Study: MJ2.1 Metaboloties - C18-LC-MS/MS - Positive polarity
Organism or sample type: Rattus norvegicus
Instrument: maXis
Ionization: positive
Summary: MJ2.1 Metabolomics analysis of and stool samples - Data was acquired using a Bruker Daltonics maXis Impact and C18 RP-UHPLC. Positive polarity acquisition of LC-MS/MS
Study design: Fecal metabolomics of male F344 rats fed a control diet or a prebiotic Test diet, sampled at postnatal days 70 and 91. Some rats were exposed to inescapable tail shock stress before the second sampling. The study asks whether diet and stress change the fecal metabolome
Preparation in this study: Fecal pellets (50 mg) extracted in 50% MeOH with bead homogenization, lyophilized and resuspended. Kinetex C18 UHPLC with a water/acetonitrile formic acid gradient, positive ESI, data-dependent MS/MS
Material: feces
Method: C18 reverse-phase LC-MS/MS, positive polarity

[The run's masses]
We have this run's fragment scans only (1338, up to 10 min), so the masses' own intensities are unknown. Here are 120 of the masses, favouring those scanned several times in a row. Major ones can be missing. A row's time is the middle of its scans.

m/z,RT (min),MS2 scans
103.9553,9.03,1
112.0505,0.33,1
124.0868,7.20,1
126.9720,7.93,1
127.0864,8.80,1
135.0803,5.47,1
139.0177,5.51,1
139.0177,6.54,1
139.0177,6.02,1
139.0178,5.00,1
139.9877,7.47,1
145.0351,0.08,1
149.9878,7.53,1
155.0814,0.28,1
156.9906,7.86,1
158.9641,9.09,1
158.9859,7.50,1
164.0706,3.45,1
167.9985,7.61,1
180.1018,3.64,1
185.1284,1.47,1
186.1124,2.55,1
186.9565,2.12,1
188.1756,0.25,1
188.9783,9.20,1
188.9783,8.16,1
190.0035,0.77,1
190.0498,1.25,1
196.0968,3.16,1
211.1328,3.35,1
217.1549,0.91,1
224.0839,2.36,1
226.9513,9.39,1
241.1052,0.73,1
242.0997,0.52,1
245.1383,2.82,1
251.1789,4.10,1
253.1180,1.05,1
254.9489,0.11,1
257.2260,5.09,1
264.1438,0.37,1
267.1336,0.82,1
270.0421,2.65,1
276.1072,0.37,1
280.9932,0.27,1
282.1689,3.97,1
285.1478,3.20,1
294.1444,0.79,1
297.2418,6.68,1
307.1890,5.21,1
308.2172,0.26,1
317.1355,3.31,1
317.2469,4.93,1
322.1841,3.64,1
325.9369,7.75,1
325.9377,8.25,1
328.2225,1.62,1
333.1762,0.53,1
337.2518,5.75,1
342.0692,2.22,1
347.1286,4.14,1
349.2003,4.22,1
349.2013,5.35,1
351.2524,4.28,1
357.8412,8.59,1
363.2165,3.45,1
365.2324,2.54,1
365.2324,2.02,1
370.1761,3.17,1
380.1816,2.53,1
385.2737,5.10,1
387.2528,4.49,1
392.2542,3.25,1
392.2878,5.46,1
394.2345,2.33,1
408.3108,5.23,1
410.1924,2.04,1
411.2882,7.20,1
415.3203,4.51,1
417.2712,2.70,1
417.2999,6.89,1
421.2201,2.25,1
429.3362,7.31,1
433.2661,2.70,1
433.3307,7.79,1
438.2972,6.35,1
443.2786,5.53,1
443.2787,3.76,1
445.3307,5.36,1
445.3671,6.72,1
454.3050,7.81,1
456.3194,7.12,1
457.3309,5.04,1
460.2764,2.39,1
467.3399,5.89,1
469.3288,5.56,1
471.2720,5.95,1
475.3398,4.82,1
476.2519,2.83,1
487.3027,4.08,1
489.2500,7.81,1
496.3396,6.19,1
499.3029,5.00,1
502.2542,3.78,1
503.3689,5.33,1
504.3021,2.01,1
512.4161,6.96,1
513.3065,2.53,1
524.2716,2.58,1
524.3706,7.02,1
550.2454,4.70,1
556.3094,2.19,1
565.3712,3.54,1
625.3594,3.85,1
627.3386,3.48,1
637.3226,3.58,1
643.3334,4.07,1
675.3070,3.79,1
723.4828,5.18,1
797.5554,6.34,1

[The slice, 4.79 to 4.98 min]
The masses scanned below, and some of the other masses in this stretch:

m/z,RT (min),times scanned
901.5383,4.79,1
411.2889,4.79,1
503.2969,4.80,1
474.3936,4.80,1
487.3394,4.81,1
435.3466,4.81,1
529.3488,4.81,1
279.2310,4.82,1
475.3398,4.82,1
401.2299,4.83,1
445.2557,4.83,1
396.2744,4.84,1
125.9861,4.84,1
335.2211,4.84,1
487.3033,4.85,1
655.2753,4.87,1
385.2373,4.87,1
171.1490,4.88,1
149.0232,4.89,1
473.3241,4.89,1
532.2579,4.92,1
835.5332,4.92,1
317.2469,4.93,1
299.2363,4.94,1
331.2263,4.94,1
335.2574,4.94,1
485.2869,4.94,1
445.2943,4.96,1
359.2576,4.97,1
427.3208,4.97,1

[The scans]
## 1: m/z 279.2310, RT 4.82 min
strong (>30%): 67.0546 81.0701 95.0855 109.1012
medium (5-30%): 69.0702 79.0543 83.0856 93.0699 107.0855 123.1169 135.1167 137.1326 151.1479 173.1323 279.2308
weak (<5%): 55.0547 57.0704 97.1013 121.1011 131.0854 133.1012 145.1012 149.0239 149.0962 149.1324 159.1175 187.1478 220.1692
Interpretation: Composition C18H31O2+; not identified further. Estimated probability 1.00.
Fragment ions: 67.0546 = C5H7+ | 69.0702 = C5H9+ | 79.0543 = C6H7+ | 81.0701 = C6H9+ loss of C12H22O2 | 83.0856 = C6H11+ loss of C12H20O2 | 93.0699 = C7H9+ loss of C11H22O2 | 95.0855 = C7H11+ loss of C11H20O2 | 107.0855 = C8H11+ loss of C10H20O2 | 109.1012 = C8H13+ loss of C10H18O2 | 121.1011 = C9H13+ loss of C9H18O2 | 123.1169 = C9H15+ loss of C9H16O2 | 131.0854 = C10H11+ | 135.1167 = C10H15+ loss of C8H16O2 | 137.1326 = C10H17+ loss of C8H14O2 | 151.1479 = C11H19+ loss of C7H12O2 | 279.2308 = C18H31O2+ (precursor)

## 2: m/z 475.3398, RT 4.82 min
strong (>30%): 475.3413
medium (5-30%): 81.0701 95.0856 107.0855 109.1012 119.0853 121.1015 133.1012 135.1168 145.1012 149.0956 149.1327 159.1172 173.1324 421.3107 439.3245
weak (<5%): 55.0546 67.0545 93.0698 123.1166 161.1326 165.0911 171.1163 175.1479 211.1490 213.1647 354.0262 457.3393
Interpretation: Best ion formula, uncertain: C29H47O5+. Estimated probability 0.76.
Fragment ions: 55.0546 = C4H7+ | 67.0545 = C5H7+ | 81.0701 = C6H9+ | 93.0698 = C7H9+ | 95.0856 = C7H11+ | 107.0855 = C8H11+ | 109.1012 = C8H13+ | 119.0853 = C9H11+ | 121.1015 = C9H13+ | 123.1166 = C9H15+ | 133.1012 = C10H13+ | 135.1168 = C10H15+ | 145.1012 = C11H13+ | 149.0956 = C10H13O+ | 149.1327 = C11H17+ | 159.1172 = C12H15+ | 161.1326 = C12H17+ | 165.0911 = C10H13O2+ | 171.1163 = C13H15+ | 173.1324 = C13H17+ | 175.1479 = C13H19+ | 211.1490 = C16H19+ | 213.1647 = C16H21+ | 421.3107 = C29H41O2+ loss of 3 H2O | 475.3413 = C29H47O5+ (precursor)

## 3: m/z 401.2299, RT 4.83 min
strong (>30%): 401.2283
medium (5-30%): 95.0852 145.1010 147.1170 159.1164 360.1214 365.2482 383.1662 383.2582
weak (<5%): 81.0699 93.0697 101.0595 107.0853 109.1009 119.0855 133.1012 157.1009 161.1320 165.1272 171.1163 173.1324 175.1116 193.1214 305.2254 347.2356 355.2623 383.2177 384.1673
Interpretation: Composition C22H34NaO5+; not identified further. Another ion of the same compound would help confirm this.

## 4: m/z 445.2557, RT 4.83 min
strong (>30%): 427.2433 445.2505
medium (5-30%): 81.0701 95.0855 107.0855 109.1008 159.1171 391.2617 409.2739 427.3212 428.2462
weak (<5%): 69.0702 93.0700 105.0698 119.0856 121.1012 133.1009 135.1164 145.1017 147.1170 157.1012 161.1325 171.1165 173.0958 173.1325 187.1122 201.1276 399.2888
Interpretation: Ion C24H38NaO6+, likely [M+Na]+ of C24H38O6; structure open. Estimated probability 0.81.
Fragment ions: 81.0701 = C6H9+ | 95.0855 = C7H11+ | 107.0855 = C8H11+ | 109.1008 = C8H13+ | 159.1171 = C12H15+ | 427.2433 = C24H36NaO5+ loss of H2O

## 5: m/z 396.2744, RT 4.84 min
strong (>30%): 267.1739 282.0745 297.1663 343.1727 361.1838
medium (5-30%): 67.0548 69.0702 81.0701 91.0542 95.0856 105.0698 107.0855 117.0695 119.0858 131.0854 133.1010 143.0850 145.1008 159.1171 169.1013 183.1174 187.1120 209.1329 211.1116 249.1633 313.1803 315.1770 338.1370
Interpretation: Ion C22H38NO5+, likely [M+NH4]+ of C22H34O5; structure open. Estimated probability 0.91.
Fragment ions: 67.0548 = C5H7+ | 69.0702 = C5H9+ | 81.0701 = C6H9+ | 91.0542 = C7H7+ | 95.0856 = C7H11+ | 105.0698 = C8H9+ | 107.0855 = C8H11+ | 117.0695 = C9H9+ | 119.0858 = C9H11+ | 131.0854 = C10H11+ | 133.1010 = C10H13+ | 143.0850 = C11H11+ | 145.1008 = C11H13+ | 159.1171 = C12H15+ | 169.1013 = C13H13+ | 183.1174 = C14H15+ | 187.1120 = C13H15O+ | 209.1329 = C16H17+ | 211.1116 = C15H15O+ | 249.1633 = C19H21+ | 267.1739 = C19H23O+

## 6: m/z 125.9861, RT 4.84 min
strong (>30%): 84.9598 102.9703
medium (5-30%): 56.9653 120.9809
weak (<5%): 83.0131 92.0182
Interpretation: Reads as calcium adduct ion (CaC3H4NO2+). Estimated probability 0.65.

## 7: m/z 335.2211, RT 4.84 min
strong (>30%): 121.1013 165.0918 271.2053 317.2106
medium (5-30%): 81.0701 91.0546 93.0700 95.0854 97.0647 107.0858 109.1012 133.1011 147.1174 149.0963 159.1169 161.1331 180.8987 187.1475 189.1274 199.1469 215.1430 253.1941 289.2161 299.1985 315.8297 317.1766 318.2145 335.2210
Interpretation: Composition C20H31O4+; not identified further. Estimated probability 1.00.
Fragment ions: 81.0701 = C6H9+ | 91.0546 = C7H7+ | 93.0700 = C7H9+ | 95.0854 = C7H11+ | 97.0647 = C6H9O+ | 107.0858 = C8H11+ | 109.1012 = C8H13+ | 121.1013 = C9H13+ | 133.1011 = C10H13+ | 147.1174 = C11H15+ loss of C9H16O4 | 149.0963 = C10H13O+ loss of C10H18O3 | 159.1169 = C12H15+ loss of C8H16O4 | 161.1331 = C12H17+ loss of C8H14O4 | 165.0918 = C10H13O2+ loss of C10H18O2 | 187.1475 = C14H19+ loss of C6H12O4 | 189.1274 = C13H17O+ loss of C7H14O3 | 215.1430 = C15H19O+ loss of C5H12O3 | 253.1941 = C19H25+ | 271.2053 = C19H27O+ loss of CH2O2 + H2O | 289.2161 = C19H29O2+ loss of CH2O2 | 317.2106 = C20H29O3+ loss of H2O | 335.2210 = C20H31O4+ (precursor)

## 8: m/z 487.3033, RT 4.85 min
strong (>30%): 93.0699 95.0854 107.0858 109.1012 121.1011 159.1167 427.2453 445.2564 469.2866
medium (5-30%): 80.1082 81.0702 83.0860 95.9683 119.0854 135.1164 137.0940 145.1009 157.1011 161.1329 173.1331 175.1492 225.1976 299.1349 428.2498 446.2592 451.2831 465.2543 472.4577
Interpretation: Neutral losses: 2 H2O to 451.2831, C3H6 to 445.2564. Small ions: 173.1331 C13H17+, 161.1329 C12H17+, 159.1167 C12H15+, 157.1011 C12H13+, 145.1009 C11H13+, 135.1164 C10H15+, 121.1011 C9H13+, 119.0854 C9H11+, 109.1012 C8H13+, 107.0858 C8H11+, 95.0854 C7H11+, 93.0699 C7H9+, 83.0860 C6H11+, 81.0702 C6H9+. Ranked ion formulas (unconfirmed): C27H44NaO6+ 0.17.

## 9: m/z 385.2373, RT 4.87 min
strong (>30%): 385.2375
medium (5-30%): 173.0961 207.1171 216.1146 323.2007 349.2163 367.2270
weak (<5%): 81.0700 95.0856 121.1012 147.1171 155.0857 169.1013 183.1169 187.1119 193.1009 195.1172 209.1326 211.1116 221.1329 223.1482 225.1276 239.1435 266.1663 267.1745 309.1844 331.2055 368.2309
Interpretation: Composition C24H33O4+; not identified further. Estimated probability 0.99. Likely class: Steroids and steroid derivatives.
Fragment ions: 81.0700 = C6H9+ | 95.0856 = C7H11+ | 121.1012 = C9H13+ | 147.1171 = C11H15+ | 155.0857 = C12H11+ | 169.1013 = C13H13+ | 173.0961 = C12H13O+ | 183.1169 = C14H15+ | 187.1119 = C13H15O+ loss of C11H18O3 | 193.1009 = C15H13+ loss of C9H20O4 | 195.1172 = C15H15+ loss of C9H18O4 | 207.1171 = C16H15+ loss of C8H18O4 | 209.1326 = C16H17+ loss of C8H16O4 | 211.1116 = C15H15O+ loss of C9H18O3 | 216.1146 = C14H16O2+• | 221.1329 = C17H17+ loss of C7H16O4 | 223.1482 = C17H19+ loss of C7H14O4 | 225.1276 = C16H17O+ loss of C8H16O3 | 239.1435 = C17H19O+ loss of C7H14O3 | 266.1663 = C19H22O+• | 267.1745 = C19H23O+ loss of C5H10O3 | 309.1844 = C21H25O2+ loss of C3H8O2 | 323.2007 = C22H27O2+ loss of C2H6O2 | 331.2055 = C24H27O+ loss of 3 H2O | 349.2163 = C24H29O2+ loss of 2 H2O | 367.2270 = C24H31O3+ loss of H2O | 385.2375 = C24H33O4+ (precursor)

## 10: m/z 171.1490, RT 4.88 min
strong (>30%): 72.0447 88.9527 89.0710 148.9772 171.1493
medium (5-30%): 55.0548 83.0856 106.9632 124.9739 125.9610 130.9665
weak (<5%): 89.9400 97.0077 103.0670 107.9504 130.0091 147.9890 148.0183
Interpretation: Composition C9H19N2O+; not identified further. Estimated probability 0.96.
Fragment ions: 55.0548 = C4H7+ loss of C5H12N2O | 72.0447 = C3H6NO+ loss of C6H13N | 83.0856 = C6H11+ loss of C3H8N2O | 89.0710 = C3H9N2O+ loss of C6H10 | 171.1493 = C9H19N2O+ (precursor)
Chance of each structure for C9H18N2O [M+H]+: 3-Cyclohexyl-1,1-dimethylurea, CN(C)C(=O)NC1CCCCC1 0.37 | something else 0.63

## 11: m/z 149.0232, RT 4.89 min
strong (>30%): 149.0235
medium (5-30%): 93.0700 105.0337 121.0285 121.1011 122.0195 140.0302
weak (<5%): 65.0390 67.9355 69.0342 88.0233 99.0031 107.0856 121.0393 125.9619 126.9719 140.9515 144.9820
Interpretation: Composition C8H5O3+; not identified further.

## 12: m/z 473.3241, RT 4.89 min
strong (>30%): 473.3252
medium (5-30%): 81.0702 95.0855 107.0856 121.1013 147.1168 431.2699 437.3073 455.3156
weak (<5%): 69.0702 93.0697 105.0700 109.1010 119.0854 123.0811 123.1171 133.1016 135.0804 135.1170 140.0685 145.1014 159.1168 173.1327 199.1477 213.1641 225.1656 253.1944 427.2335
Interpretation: Best ion formula, uncertain: C29H45O5+. This scan alone may not settle the call. Estimated probability 0.88.
Fragment ions: 69.0702 = C5H9+ | 81.0702 = C6H9+ | 93.0697 = C7H9+ | 95.0855 = C7H11+ | 105.0700 = C8H9+ | 107.0856 = C8H11+ | 109.1010 = C8H13+ | 119.0854 = C9H11+ | 121.1013 = C9H13+ | 123.0811 = C8H11O+ | 123.1171 = C9H15+ | 133.1016 = C10H13+ | 135.0804 = C9H11O+ | 135.1170 = C10H15+ | 145.1014 = C11H13+ | 147.1168 = C11H15+ | 159.1168 = C12H15+ | 173.1327 = C13H17+ | 199.1477 = C15H19+ | 213.1641 = C16H21+ | 253.1944 = C19H25+ | 437.3073 = C29H41O3+ loss of 2 H2O | 455.3156 = C29H43O4+ loss of H2O | 473.3252 = C29H45O5+ (precursor)

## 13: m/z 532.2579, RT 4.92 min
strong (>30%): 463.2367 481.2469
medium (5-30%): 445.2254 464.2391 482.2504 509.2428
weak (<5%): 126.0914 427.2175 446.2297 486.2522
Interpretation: Not annotated.

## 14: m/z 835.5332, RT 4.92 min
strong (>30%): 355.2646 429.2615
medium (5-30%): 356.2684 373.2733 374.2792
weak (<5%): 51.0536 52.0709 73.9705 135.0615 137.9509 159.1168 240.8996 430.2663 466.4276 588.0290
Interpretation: Best ion formula, uncertain: C48H76NaO10+. Estimated probability 0.85. Likely class: Steroids and steroid derivatives.
Fragment ions: 355.2646 = C24H35O2+

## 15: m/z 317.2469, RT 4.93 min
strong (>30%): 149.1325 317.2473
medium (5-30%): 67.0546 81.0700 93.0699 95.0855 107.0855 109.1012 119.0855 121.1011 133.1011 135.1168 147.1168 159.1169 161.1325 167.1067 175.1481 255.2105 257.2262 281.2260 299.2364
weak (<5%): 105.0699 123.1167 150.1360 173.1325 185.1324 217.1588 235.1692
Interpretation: Composition C21H33O2+; not identified further. Estimated probability 1.00. Likely class: Steroids and steroid derivatives.
Fragment ions: 67.0546 = C5H7+ | 81.0700 = C6H9+ | 93.0699 = C7H9+ | 95.0855 = C7H11+ | 105.0699 = C8H9+ | 107.0855 = C8H11+ | 109.1012 = C8H13+ | 119.0855 = C9H11+ loss of C12H22O2 | 121.1011 = C9H13+ loss of C12H20O2 | 123.1167 = C9H15+ loss of C12H18O2 | 133.1011 = C10H13+ loss of C11H20O2 | 135.1168 = C10H15+ loss of C11H18O2 | 147.1168 = C11H15+ loss of C10H18O2 | 149.1325 = C11H17+ loss of C10H16O2 | 159.1169 = C12H15+ loss of C9H18O2 | 161.1325 = C12H17+ loss of C9H16O2 | 167.1067 = C10H15O2+ loss of C11H18 | 173.1325 = C13H17+ loss of C8H16O2 | 175.1481 = C13H19+ loss of C8H14O2 | 185.1324 = C14H17+ loss of C7H16O2 | 217.1588 = C15H21O+ loss of C6H12O | 235.1692 = C15H23O2+ loss of C6H10 | 255.2105 = C19H27+ loss of C2H6O2 | 257.2262 = C19H29+ loss of C2H4O2 | 281.2260 = C21H29+ loss of 2 H2O | 299.2364 = C21H31O+ loss of H2O | 317.2473 = C21H33O2+ (precursor)

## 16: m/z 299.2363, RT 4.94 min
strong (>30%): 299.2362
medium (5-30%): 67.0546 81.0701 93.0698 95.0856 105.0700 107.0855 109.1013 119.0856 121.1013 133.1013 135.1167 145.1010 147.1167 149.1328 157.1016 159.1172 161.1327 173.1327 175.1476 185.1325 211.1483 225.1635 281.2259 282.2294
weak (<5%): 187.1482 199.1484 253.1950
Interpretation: Composition C21H31O+; not identified further. Estimated probability 1.00.
Fragment ions: 67.0546 = C5H7+ | 81.0701 = C6H9+ | 93.0698 = C7H9+ | 95.0856 = C7H11+ | 105.0700 = C8H9+ loss of C13H22O | 107.0855 = C8H11+ loss of C13H20O | 109.1013 = C8H13+ loss of C13H18O | 119.0856 = C9H11+ loss of C12H20O | 121.1013 = C9H13+ loss of C12H18O | 133.1013 = C10H13+ loss of C11H18O | 135.1167 = C10H15+ loss of C11H16O | 145.1010 = C11H13+ loss of C10H18O | 147.1167 = C11H15+ loss of C10H16O | 149.1328 = C11H17+ loss of C10H14O | 157.1016 = C12H13+ loss of C9H18O | 159.1172 = C12H15+ loss of C9H16O | 161.1327 = C12H17+ loss of C9H14O | 173.1327 = C13H17+ loss of C8H14O | 175.1476 = C13H19+ loss of C8H12O | 185.1325 = C14H17+ loss of C7H14O | 187.1482 = C14H19+ loss of C7H12O | 199.1484 = C15H19+ loss of C6H12O | 211.1483 = C16H19+ loss of C5H12O | 225.1635 = C17H21+ loss of C4H10O | 253.1950 = C19H25+ loss of C2H6O | 281.2259 = C21H29+ loss of H2O | 299.2362 = C21H31O+ (precursor)

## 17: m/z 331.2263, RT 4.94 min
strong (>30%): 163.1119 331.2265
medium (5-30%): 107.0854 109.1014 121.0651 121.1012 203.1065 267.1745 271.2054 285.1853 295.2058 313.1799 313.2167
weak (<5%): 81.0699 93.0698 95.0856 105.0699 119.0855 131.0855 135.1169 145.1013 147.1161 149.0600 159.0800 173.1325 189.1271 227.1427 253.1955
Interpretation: Composition C21H31O3+; not identified further. Estimated probability 1.00.
Fragment ions: 81.0699 = C6H9+ | 93.0698 = C7H9+ | 95.0856 = C7H11+ | 105.0699 = C8H9+ | 107.0854 = C8H11+ | 109.1014 = C8H13+ | 119.0855 = C9H11+ | 121.0651 = C8H9O+ | 121.1012 = C9H13+ | 131.0855 = C10H11+ | 135.1169 = C10H15+ loss of C11H16O3 | 145.1013 = C11H13+ loss of C10H18O3 | 147.1161 = C11H15+ loss of C10H16O3 | 149.0600 = C9H9O2+ loss of C12H22O | 159.0800 = C11H11O+ loss of C10H20O2 | 163.1119 = C11H15O+ loss of C10H16O2 | 173.1325 = C13H17+ loss of C8H14O3 | 189.1271 = C13H17O+ loss of C8H14O2 | 203.1065 = C13H15O2+ loss of C8H16O | 227.1427 = C16H19O+ loss of C5H12O2 | 253.1955 = C19H25+ loss of C2H6O3 | 267.1745 = C19H23O+ | 271.2054 = C19H27O+ loss of C2H4O2 | 285.1853 = C19H25O2+ loss of C2H6O | 295.2058 = C21H27O+ loss of 2 H2O | 313.2167 = C21H29O2+ loss of H2O | 331.2265 = C21H31O3+ (precursor)

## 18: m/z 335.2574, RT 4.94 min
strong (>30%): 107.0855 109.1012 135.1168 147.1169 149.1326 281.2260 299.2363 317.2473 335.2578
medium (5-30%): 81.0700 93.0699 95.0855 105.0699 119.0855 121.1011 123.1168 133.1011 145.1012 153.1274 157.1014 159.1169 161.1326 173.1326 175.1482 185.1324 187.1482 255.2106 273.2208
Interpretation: Level 3: C21H34O3 | [M+H]+ | 11-Keto-pregnanediol or isomer | CC(O)C1CCC2C3CCC4CC(O)CCC4(C)C3C(=O)CC12C.
Fragment ions: 95.0855 = C7H11+ | 105.0699 = C8H9+ | 107.0855 = C8H11+ | 109.1012 = C8H13+ | 119.0855 = C9H11+ | 121.1011 = C9H13+ | 123.1168 = C9H15+ | 133.1011 = C10H13+ | 135.1168 = C10H15+ | 145.1012 = C11H13+ loss of C10H22O3 | 147.1169 = C11H15+ loss of C10H20O3 | 149.1326 = C11H17+ loss of C10H18O3 | 157.1014 = C12H13+ | 159.1169 = C12H15+ loss of C9H20O3 | 161.1326 = C12H17+ loss of C9H18O3 | 173.1326 = C13H17+ loss of C8H18O3 | 175.1482 = C13H19+ loss of C8H16O3 | 187.1482 = C14H19+ loss of C7H16O3 | 255.2106 = C19H27+ | 281.2260 = C21H29+ loss of 3 H2O | 299.2363 = C21H31O+ loss of 2 H2O | 317.2473 = C21H33O2+ loss of H2O | 335.2578 = C21H35O3+ (precursor)

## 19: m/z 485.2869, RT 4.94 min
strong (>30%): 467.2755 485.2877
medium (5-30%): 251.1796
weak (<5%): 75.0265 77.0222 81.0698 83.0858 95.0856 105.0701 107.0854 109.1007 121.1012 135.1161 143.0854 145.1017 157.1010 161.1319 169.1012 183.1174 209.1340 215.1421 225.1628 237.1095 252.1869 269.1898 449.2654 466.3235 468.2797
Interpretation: Ion C27H42NaO6+, likely [M+Na]+ of C27H42O6; structure open. Estimated probability 0.94. Likely class: Steroids and steroid derivatives.
Fragment ions: 95.0856 = C7H11+ | 169.1012 = C13H13+ | 237.1095 = C11H18NaO4+ | 251.1796 = C19H23+ | 467.2755 = C27H40NaO5+ loss of H2O | 485.2877 = C27H42NaO6+ (precursor)

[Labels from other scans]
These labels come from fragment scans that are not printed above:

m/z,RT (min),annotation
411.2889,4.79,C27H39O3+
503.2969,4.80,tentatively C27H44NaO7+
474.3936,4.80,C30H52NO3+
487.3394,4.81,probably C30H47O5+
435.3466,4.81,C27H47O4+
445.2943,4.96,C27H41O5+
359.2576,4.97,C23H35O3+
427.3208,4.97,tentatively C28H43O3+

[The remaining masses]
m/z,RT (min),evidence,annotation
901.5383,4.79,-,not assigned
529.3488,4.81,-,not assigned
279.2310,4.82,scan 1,C18H31O2+
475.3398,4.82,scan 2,tentatively C29H47O5+
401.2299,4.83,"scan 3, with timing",probably [M+Na]+ of the molecule that gives 396.2744 (C22H34O5)
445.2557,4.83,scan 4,probably C24H38O6 [M+Na]+
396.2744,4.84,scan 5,probably C22H34O5 [M+NH4]+
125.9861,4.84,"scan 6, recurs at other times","probably a calcium adduct ion (perhaps background, or a peak's tail)"
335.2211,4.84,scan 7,C20H31O4+
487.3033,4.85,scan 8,not assigned
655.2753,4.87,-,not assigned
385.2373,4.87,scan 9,C24H33O4+
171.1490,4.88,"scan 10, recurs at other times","C9H19N2O+ (perhaps background, or a peak's tail)"
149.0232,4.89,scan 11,probably C8H5O3+
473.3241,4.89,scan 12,tentatively C29H45O5+
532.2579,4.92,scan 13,not assigned
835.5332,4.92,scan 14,tentatively C48H76NaO10+
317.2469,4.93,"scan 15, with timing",probably [M+H-H2O]+ of the molecule that gives 335.2574 (tentatively 11-Keto-pregnanediol or an isomer)
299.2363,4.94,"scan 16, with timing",probably [M+H-2H2O]+ of the molecule that gives 335.2574 (tentatively 11-Keto-pregnanediol or an isomer)
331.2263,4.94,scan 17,C21H31O3+
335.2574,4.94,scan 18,"tentatively 11-Keto-pregnanediol or an isomer, C21H34O3 [M+H]+"
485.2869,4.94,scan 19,probably C27H42O6 [M+Na]+

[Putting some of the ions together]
- At 4.84 min, 2 masses probably come from one molecule, C22H34O5: 396.2744 [M+NH4]+ and 401.2299 [M+Na]+.
- At 4.94 min, 3 masses probably come from one molecule, tentatively 11-Keto-pregnanediol or an isomer (C21H34O3): 335.2574 [M+H]+, 317.2469 [M+H-H2O]+ and 299.2363 [M+H-2H2O]+.